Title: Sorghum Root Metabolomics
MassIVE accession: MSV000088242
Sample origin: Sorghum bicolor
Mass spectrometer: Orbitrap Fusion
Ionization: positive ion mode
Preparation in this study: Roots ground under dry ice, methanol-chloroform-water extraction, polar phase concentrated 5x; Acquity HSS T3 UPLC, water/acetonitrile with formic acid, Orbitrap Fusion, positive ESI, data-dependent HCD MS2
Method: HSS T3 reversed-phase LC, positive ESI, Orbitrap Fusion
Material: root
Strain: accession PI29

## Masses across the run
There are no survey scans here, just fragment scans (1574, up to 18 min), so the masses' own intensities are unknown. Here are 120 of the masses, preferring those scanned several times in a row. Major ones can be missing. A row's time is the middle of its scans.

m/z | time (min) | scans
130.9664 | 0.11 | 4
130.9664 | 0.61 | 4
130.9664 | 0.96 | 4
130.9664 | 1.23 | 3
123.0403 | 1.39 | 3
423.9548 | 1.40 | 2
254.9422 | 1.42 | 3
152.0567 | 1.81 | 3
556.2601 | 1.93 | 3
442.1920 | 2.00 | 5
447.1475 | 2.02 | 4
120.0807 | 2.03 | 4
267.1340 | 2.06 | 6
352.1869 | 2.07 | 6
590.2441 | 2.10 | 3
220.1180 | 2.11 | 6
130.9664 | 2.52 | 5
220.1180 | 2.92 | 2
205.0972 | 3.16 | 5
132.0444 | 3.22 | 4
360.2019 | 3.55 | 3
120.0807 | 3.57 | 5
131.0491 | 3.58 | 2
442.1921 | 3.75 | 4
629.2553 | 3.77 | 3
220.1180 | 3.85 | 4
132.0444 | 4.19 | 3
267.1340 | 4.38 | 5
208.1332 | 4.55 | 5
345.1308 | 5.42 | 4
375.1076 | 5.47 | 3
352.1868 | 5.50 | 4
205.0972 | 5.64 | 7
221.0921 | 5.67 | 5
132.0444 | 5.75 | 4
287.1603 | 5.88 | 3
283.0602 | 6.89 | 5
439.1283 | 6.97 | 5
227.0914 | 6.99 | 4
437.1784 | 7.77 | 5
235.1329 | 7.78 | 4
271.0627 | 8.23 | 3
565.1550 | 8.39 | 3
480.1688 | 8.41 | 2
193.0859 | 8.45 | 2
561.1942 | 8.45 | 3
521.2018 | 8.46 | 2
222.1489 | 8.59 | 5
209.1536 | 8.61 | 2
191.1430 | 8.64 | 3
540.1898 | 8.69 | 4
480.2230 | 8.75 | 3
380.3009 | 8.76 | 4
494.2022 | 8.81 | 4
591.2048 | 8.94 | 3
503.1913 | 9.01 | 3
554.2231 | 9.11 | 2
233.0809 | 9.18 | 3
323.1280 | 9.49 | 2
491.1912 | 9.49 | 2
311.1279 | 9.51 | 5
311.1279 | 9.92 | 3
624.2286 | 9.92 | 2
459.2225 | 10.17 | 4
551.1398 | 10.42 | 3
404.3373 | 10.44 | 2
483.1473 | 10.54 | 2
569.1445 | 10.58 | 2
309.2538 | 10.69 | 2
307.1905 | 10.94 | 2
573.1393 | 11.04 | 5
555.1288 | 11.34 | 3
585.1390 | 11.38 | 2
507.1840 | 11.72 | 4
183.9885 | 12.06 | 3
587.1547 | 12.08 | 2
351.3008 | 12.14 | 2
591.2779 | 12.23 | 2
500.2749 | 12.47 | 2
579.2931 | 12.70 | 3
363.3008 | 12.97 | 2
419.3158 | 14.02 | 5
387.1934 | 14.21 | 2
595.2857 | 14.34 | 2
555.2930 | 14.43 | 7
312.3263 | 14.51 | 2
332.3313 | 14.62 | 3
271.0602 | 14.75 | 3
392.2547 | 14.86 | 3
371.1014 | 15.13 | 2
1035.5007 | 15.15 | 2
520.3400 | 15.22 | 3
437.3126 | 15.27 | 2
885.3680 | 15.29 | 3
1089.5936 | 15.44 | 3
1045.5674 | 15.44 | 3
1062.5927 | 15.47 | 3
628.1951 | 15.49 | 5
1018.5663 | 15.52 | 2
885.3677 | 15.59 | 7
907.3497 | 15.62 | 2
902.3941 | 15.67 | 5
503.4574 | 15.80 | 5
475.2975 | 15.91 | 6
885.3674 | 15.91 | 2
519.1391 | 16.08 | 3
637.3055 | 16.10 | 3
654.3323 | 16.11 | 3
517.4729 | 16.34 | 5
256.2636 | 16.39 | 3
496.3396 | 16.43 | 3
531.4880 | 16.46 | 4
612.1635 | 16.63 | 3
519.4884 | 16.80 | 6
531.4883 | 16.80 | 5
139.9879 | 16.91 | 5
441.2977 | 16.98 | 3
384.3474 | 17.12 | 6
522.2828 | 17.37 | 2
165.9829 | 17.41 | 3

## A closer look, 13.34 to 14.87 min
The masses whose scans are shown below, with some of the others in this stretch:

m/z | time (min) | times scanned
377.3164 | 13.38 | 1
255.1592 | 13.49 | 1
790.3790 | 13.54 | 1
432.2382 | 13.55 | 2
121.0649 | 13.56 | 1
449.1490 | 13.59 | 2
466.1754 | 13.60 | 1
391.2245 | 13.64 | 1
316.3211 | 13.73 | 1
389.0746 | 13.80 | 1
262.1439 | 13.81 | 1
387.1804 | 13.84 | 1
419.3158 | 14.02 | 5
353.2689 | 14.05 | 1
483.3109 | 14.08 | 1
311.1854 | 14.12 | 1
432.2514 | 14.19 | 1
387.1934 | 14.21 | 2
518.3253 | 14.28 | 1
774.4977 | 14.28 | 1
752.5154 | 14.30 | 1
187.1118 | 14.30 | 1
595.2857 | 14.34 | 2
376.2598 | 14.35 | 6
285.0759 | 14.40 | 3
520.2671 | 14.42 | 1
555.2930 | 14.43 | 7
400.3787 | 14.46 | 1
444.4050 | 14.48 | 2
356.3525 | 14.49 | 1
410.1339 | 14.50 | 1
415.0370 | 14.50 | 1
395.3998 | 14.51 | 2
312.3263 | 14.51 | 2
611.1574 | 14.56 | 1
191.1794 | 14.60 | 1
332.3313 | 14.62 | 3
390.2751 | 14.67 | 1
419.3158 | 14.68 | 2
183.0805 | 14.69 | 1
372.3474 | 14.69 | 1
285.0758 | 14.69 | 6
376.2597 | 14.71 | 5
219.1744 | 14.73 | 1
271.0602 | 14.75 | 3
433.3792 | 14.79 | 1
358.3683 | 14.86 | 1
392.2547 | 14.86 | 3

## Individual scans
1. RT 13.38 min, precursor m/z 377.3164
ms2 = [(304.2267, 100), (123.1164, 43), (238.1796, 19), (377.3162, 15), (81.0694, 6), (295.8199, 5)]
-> C23H41N2O2+; most likely C23H40N2O2 as [M+H]+. No structure assigned.

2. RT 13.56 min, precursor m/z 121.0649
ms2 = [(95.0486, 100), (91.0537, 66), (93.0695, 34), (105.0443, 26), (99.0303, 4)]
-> The ion is C8H9O+. Class: Benzene and substituted derivatives. May be an in-source fragment.

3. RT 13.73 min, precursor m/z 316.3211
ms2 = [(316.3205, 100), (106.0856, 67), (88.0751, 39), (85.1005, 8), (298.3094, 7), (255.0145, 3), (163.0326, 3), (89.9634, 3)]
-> The ion is C19H42NO2+.

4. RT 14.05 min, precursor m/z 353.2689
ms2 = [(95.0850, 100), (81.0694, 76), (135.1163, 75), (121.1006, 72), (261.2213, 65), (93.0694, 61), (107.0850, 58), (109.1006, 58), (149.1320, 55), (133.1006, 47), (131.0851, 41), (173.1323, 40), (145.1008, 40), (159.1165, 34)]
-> Lipid MG 18:3 (C21H36O4, [M+H]+); chains and positions are not fixed.

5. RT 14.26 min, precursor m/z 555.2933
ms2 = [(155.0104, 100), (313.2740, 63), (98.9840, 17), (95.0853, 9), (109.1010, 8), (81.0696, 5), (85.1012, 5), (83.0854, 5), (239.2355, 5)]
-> Likely the lipid LPI 16:0 (C25H49O12P, [M+H-H2O]+).

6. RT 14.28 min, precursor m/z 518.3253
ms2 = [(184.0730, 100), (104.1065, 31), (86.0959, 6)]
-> LPC 18:3, C26H48NO7P, [M+H]+; lysophosphatidylcholine by its class-specific fragments.

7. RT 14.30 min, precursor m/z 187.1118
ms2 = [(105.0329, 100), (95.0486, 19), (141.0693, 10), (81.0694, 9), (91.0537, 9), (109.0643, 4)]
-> The ion is C13H15O+.

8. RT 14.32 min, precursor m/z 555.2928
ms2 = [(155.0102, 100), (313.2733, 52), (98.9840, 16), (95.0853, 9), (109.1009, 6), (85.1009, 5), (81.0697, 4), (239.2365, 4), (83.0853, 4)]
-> Likely the lipid LPI 16:0 (C25H49O12P, [M+H-H2O]+).

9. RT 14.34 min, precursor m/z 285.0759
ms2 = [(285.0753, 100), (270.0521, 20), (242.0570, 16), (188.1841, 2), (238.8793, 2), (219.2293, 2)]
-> [M+H]+ of C16H12O5; a weak lead is Genkwanin, COc1cc(O)c2c(=O)cc(-c3ccc(O)cc3)oc2c1 or something close to it.
Structure candidates, most likely first:
Genkwanin, COc1cc(O)c2c(=O)cc(-c3ccc(O)cc3)oc2c1 as [M+H]+ (34%)
Obtusifolin, COc1c(O)c(C)cc2c1C(=O)c1c(O)cccc1C2=O as [M+H]+ (8%)
2-(3-hydroxy-4-methoxyphenyl)chromenylium-5,7-diol, COc1ccc(-c2ccc3c(O)cc(O)cc3[o+]2)cc1O as [M]+ (8%)
Acacetin, COc1ccc(-c2cc(=O)c3c(O)cc(O)cc3o2)cc1 as [M+H]+ (7%)
something else (43%)

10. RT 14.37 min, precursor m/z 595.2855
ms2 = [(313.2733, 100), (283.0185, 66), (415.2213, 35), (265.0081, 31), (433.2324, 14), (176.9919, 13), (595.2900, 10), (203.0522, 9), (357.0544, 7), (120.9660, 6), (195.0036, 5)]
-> Likely the lipid LPI 16:0 (C25H49O12P, [M+Na]+).

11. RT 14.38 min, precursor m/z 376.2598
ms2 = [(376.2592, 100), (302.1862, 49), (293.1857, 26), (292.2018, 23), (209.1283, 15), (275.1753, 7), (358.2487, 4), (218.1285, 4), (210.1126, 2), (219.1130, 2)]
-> Likely CC(C)(C)C(=O)Nc1cc(NC(=O)C(C)(C)C)cc(NC(=O)C(C)(C)C)c1 (C21H33N3O3, [M+H]+).
Structure candidates for C21H33N3O3 [M+H]+, most likely first:
CC(C)(C)C(=O)Nc1cc(NC(=O)C(C)(C)C)cc(NC(=O)C(C)(C)C)c1 (75%)
something else (25%)

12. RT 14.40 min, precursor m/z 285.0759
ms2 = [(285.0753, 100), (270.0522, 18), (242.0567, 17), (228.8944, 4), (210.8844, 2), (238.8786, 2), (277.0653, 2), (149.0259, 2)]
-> [M+H]+ of C16H12O5; a weak lead is Acacetin, COc1ccc(-c2cc(=O)c3c(O)cc(O)cc3o2)cc1 or something close to it.
Structure candidates for C16H12O5 [M+H]+, most likely first:
Acacetin, COc1ccc(-c2cc(=O)c3c(O)cc(O)cc3o2)cc1 (21%)
Genkwanin, COc1cc(O)c2c(=O)cc(-c3ccc(O)cc3)oc2c1 (8%)
something else (71%)

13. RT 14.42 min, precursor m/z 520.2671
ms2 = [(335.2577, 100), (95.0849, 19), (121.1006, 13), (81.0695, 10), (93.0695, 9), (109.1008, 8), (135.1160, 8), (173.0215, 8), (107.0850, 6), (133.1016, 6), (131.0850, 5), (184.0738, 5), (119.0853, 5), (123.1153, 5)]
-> The ion is C24H43NO9P+. Class: Glycerophospholipids.

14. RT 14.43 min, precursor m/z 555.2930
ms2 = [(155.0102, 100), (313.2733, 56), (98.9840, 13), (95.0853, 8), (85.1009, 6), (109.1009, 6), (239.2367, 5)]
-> Likely the lipid LPI 16:0 (C25H49O12P, [M+H-H2O]+).

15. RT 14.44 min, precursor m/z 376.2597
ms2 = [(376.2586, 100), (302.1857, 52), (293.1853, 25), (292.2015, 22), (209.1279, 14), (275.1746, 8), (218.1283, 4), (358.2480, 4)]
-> Likely CC(C)(C)C(=O)Nc1cc(NC(=O)C(C)(C)C)cc(NC(=O)C(C)(C)C)c1 (C21H33N3O3, [M+H]+).
Structure candidates for C21H33N3O3 [M+H]+, most likely first:
CC(C)(C)C(=O)Nc1cc(NC(=O)C(C)(C)C)cc(NC(=O)C(C)(C)C)c1 (75%)
something else (25%)

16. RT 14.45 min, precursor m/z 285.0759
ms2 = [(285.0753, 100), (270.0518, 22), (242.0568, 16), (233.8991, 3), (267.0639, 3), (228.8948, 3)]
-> [M+H]+ of C16H12O5; a weak lead is Acacetin, COc1ccc(-c2cc(=O)c3c(O)cc(O)cc3o2)cc1 or something close to it.
Structure candidates for C16H12O5 [M+H]+, most likely first:
Acacetin, COc1ccc(-c2cc(=O)c3c(O)cc(O)cc3o2)cc1 (21%)
Genkwanin, COc1cc(O)c2c(=O)cc(-c3ccc(O)cc3)oc2c1 (8%)
something else (71%)

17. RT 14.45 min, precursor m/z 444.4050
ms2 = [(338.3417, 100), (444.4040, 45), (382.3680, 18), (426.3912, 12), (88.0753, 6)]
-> The ion is C26H54NO4+.

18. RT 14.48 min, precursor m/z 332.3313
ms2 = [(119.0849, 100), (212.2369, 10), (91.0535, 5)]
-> [M]+ of C23H42N; probably dodecyl-[(4-ethylphenyl)methyl]-dimethylazanium, CCCCCCCCCCCC[N+](C)(C)Cc1ccc(CC)cc1 or a near isomer.

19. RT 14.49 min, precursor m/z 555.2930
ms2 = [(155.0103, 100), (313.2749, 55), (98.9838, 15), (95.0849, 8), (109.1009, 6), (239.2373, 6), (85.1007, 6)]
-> Likely the lipid LPI 16:0 (C25H49O12P, [M+H-H2O]+).

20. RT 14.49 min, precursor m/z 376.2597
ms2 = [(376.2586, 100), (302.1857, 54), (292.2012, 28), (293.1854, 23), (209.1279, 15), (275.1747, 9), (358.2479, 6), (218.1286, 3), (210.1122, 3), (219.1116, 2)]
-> Likely CC(C)(C)C(=O)Nc1cc(NC(=O)C(C)(C)C)cc(NC(=O)C(C)(C)C)c1 (C21H33N3O3, [M+H]+).
Structure candidates for C21H33N3O3 [M+H]+, most likely first:
CC(C)(C)C(=O)Nc1cc(NC(=O)C(C)(C)C)cc(NC(=O)C(C)(C)C)c1 (75%)
something else (25%)

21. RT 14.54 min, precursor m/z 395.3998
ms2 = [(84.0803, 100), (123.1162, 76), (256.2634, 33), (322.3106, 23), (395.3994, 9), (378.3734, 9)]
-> [M+H]+ of C25H50N2O; probably N-(2,2,6,6-tetramethylpiperidin-4-yl)hexadecanamide, CCCCCCCCCCCCCCCC(=O)NC1CC(C)(C)NC(C)(C)C1 or a near isomer.

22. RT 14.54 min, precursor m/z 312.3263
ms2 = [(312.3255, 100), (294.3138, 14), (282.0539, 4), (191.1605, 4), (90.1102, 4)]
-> C20H42NO+; most likely C20H41NO as [M+H]+. No structure assigned.
Structure candidates for C20H41NO [M+H]+, most likely first:
1-piperidin-2-ylpentadecan-3-ol, CCCCCCCCCCCCC(O)CCC1CCCCN1 (7%)
2-amino-3-tetradecylcyclohexan-1-ol, CCCCCCCCCCCCCCC1CCCC(O)C1N (4%)
something else (89%)

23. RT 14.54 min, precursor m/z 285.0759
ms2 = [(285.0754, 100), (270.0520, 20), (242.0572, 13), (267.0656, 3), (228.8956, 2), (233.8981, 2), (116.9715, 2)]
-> [M+H]+ of C16H12O5; a weak lead is Acacetin, COc1ccc(-c2cc(=O)c3c(O)cc(O)cc3o2)cc1 or something close to it.
Structure candidates for C16H12O5 [M+H]+, most likely first:
Acacetin, COc1ccc(-c2cc(=O)c3c(O)cc(O)cc3o2)cc1 (21%)
Genkwanin, COc1cc(O)c2c(=O)cc(-c3ccc(O)cc3)oc2c1 (8%)
something else (71%)

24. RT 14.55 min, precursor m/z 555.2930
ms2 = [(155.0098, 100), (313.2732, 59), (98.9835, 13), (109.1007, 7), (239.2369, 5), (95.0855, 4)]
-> A weak lead: LPI 16:0, C25H49O12P, [M+H-H2O]+.

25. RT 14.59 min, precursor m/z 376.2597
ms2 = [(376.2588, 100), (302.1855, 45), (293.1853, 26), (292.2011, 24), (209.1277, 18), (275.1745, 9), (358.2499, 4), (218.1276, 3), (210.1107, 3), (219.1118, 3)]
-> Likely CC(C)(C)C(=O)Nc1cc(NC(=O)C(C)(C)C)cc(NC(=O)C(C)(C)C)c1 (C21H33N3O3, [M+H]+).
Structure candidates for C21H33N3O3 [M+H]+, most likely first:
CC(C)(C)C(=O)Nc1cc(NC(=O)C(C)(C)C)cc(NC(=O)C(C)(C)C)c1 (75%)
something else (25%)

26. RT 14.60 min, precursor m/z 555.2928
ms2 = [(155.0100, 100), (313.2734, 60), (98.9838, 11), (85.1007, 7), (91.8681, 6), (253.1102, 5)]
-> A weak lead: LPI 16:0, C25H49O12P, [M+H-H2O]+.

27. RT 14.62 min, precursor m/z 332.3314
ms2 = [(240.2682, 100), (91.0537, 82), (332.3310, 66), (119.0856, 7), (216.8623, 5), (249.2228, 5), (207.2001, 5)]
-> The ion is C23H42N+.

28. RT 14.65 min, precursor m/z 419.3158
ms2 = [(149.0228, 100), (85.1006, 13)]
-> C26H43O4+; most likely C26H42O4 as [M+H]+. No structure assigned. Class: Benzene and substituted derivatives.
Structure candidates for C26H42O4 [M+H]+, most likely first:
Diisononyl phthalate, CC(C)CCCCCCOC(=O)c1ccccc1C(=O)OCCCCCCC(C)C (28%)
Dinonyl phthalate, CCCCCCCCCOC(=O)c1ccccc1C(=O)OCCCCCCCCC (5%)
Octyl decyl phthalate, CCCCCCCCCCOC(=O)c1ccccc1C(=O)OCCCCCCCC (4%)
something else (63%)

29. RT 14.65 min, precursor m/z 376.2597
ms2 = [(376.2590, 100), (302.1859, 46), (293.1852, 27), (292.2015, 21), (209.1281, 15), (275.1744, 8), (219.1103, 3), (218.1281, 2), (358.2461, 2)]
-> Likely CC(C)(C)C(=O)Nc1cc(NC(=O)C(C)(C)C)cc(NC(=O)C(C)(C)C)c1 (C21H33N3O3, [M+H]+).
Structure candidates for C21H33N3O3 [M+H]+, most likely first:
CC(C)(C)C(=O)Nc1cc(NC(=O)C(C)(C)C)cc(NC(=O)C(C)(C)C)c1 (75%)
something else (25%)

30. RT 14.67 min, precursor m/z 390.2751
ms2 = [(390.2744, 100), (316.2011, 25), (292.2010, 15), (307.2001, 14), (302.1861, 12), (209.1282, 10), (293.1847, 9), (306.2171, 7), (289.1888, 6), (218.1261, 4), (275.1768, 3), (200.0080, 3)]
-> C22H36N3O3+; most likely C22H35N3O3 as [M+H]+. No structure assigned.
Structure candidates for C22H35N3O3 [M+H]+, most likely first:
CCC(C)(C)C(=O)Nc1cc(NC(=O)C(C)(C)C)cc(NC(=O)C(C)(C)C)c1 (15%)
CC(C)(C)CC(=O)Nc1cc(NC(=O)C(C)(C)C)cc(NC(=O)C(C)(C)C)c1 (9%)
something else (76%)

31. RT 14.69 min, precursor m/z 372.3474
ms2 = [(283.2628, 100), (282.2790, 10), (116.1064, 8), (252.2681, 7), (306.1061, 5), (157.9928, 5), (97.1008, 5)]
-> The ion is C22H46NO3+.

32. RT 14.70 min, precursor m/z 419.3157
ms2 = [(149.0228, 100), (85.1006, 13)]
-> C26H43O4+; most likely C26H42O4 as [M+H]+. No structure assigned. Class: Benzene and substituted derivatives.

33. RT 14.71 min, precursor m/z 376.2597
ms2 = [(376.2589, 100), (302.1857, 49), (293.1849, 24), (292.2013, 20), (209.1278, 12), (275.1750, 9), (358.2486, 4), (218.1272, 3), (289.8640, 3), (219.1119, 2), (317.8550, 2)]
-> Likely CC(C)(C)C(=O)Nc1cc(NC(=O)C(C)(C)C)cc(NC(=O)C(C)(C)C)c1 (C21H33N3O3, [M+H]+).
Structure candidates for C21H33N3O3 [M+H]+, most likely first:
CC(C)(C)C(=O)Nc1cc(NC(=O)C(C)(C)C)cc(NC(=O)C(C)(C)C)c1 (75%)
something else (25%)

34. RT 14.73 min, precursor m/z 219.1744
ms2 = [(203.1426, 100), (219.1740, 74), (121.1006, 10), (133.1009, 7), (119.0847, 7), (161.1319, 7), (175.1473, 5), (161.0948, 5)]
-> The ion is C15H23O+. Class: Benzene and substituted derivatives.

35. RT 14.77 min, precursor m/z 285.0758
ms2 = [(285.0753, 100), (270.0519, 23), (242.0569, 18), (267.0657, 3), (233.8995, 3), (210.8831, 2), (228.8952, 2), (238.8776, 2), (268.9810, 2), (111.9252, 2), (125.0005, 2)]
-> C16H13O5+; most likely C16H12O5 as [M+H]+. No structure assigned. A better scan would help confirm this.

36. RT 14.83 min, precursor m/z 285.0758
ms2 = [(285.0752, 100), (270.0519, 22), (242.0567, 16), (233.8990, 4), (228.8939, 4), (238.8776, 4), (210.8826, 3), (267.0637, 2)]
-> [M+H]+ of C16H12O5; a weak lead is Acacetin, COc1ccc(-c2cc(=O)c3c(O)cc(O)cc3o2)cc1 or something close to it.
Structure candidates for C16H12O5 [M+H]+, most likely first:
Acacetin, COc1ccc(-c2cc(=O)c3c(O)cc(O)cc3o2)cc1 (21%)
Genkwanin, COc1cc(O)c2c(=O)cc(-c3ccc(O)cc3)oc2c1 (8%)
something else (71%)

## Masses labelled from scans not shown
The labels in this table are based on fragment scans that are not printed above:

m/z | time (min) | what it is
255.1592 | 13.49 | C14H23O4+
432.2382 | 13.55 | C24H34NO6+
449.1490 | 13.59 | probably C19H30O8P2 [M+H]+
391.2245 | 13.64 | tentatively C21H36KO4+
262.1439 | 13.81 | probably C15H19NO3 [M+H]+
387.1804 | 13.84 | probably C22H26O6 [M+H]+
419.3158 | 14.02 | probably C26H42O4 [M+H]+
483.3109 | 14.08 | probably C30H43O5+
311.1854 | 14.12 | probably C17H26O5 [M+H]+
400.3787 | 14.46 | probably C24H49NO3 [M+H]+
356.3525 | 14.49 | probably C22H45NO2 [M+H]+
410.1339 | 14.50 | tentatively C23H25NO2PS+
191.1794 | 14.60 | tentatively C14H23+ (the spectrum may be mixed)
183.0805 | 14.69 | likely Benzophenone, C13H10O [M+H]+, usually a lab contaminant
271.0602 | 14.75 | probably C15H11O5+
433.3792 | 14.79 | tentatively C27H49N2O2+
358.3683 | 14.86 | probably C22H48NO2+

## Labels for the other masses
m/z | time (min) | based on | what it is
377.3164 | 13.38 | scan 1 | probably C23H40N2O2 [M+H]+
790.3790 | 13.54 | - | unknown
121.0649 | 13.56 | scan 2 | C8H9O+
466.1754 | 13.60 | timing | probably [M+NH4]+ of the molecule that gives 449.1490 (C19H30O8P2)
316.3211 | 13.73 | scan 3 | C19H42NO2+
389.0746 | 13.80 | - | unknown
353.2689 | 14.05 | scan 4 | MG 18:3, C21H36O4 [M+H]+
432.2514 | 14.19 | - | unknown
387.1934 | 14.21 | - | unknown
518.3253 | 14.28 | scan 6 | LPC 18:3, C26H48NO7P [M+H]+
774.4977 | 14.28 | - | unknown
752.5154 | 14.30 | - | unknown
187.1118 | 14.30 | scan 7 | C13H15O+
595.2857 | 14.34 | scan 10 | likely LPI 16:0, C25H49O12P [M+Na]+
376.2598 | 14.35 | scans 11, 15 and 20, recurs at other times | likely CC(C)(C)C(=O)Nc1cc(NC(=O)C(C)(C)C)cc(NC(=O)C(C)(C)C)c1, C21H33N3O3 [M+H]+, usually a lab contaminant (perhaps background, or a peak's tail)
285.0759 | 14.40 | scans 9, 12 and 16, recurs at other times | tentatively Genkwanin or an isomer, C16H12O5 [M+H]+ (perhaps background, or a peak's tail)
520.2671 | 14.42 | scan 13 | C24H43NO9P+
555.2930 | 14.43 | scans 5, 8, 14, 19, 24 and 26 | likely LPI 16:0, C25H49O12P [M+H-H2O]+
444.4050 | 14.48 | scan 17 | probably C26H54NO4+
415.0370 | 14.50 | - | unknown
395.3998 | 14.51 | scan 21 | likely N-(2,2,6,6-tetramethylpiperidin-4-yl)hexadecanamide or an isomer, C25H50N2O [M+H]+, usually a lab contaminant
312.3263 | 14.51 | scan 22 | probably C20H41NO [M+H]+
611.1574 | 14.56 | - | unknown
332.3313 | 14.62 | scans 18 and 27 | likely dodecyl-[(4-ethylphenyl)methyl]-dimethylazanium or an isomer, C23H42N [M]+, usually a lab contaminant
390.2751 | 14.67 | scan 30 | probably C22H35N3O3 [M+H]+
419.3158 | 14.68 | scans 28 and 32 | probably C26H42O4 [M+H]+
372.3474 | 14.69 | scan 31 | C22H46NO3+
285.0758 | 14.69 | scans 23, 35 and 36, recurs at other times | tentatively Acacetin or an isomer, C16H12O5 [M+H]+ (perhaps background, or a peak's tail)
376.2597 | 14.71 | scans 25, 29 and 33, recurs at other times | likely CC(C)(C)C(=O)Nc1cc(NC(=O)C(C)(C)C)cc(NC(=O)C(C)(C)C)c1, C21H33N3O3 [M+H]+, usually a lab contaminant (perhaps background, or a peak's tail)
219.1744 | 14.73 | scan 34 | C15H23O+
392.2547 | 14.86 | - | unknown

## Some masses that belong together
- At 13.59 min, 2 masses probably come from one molecule, C19H30O8P2: 449.1490 [M+H]+ and 466.1754 [M+NH4]+.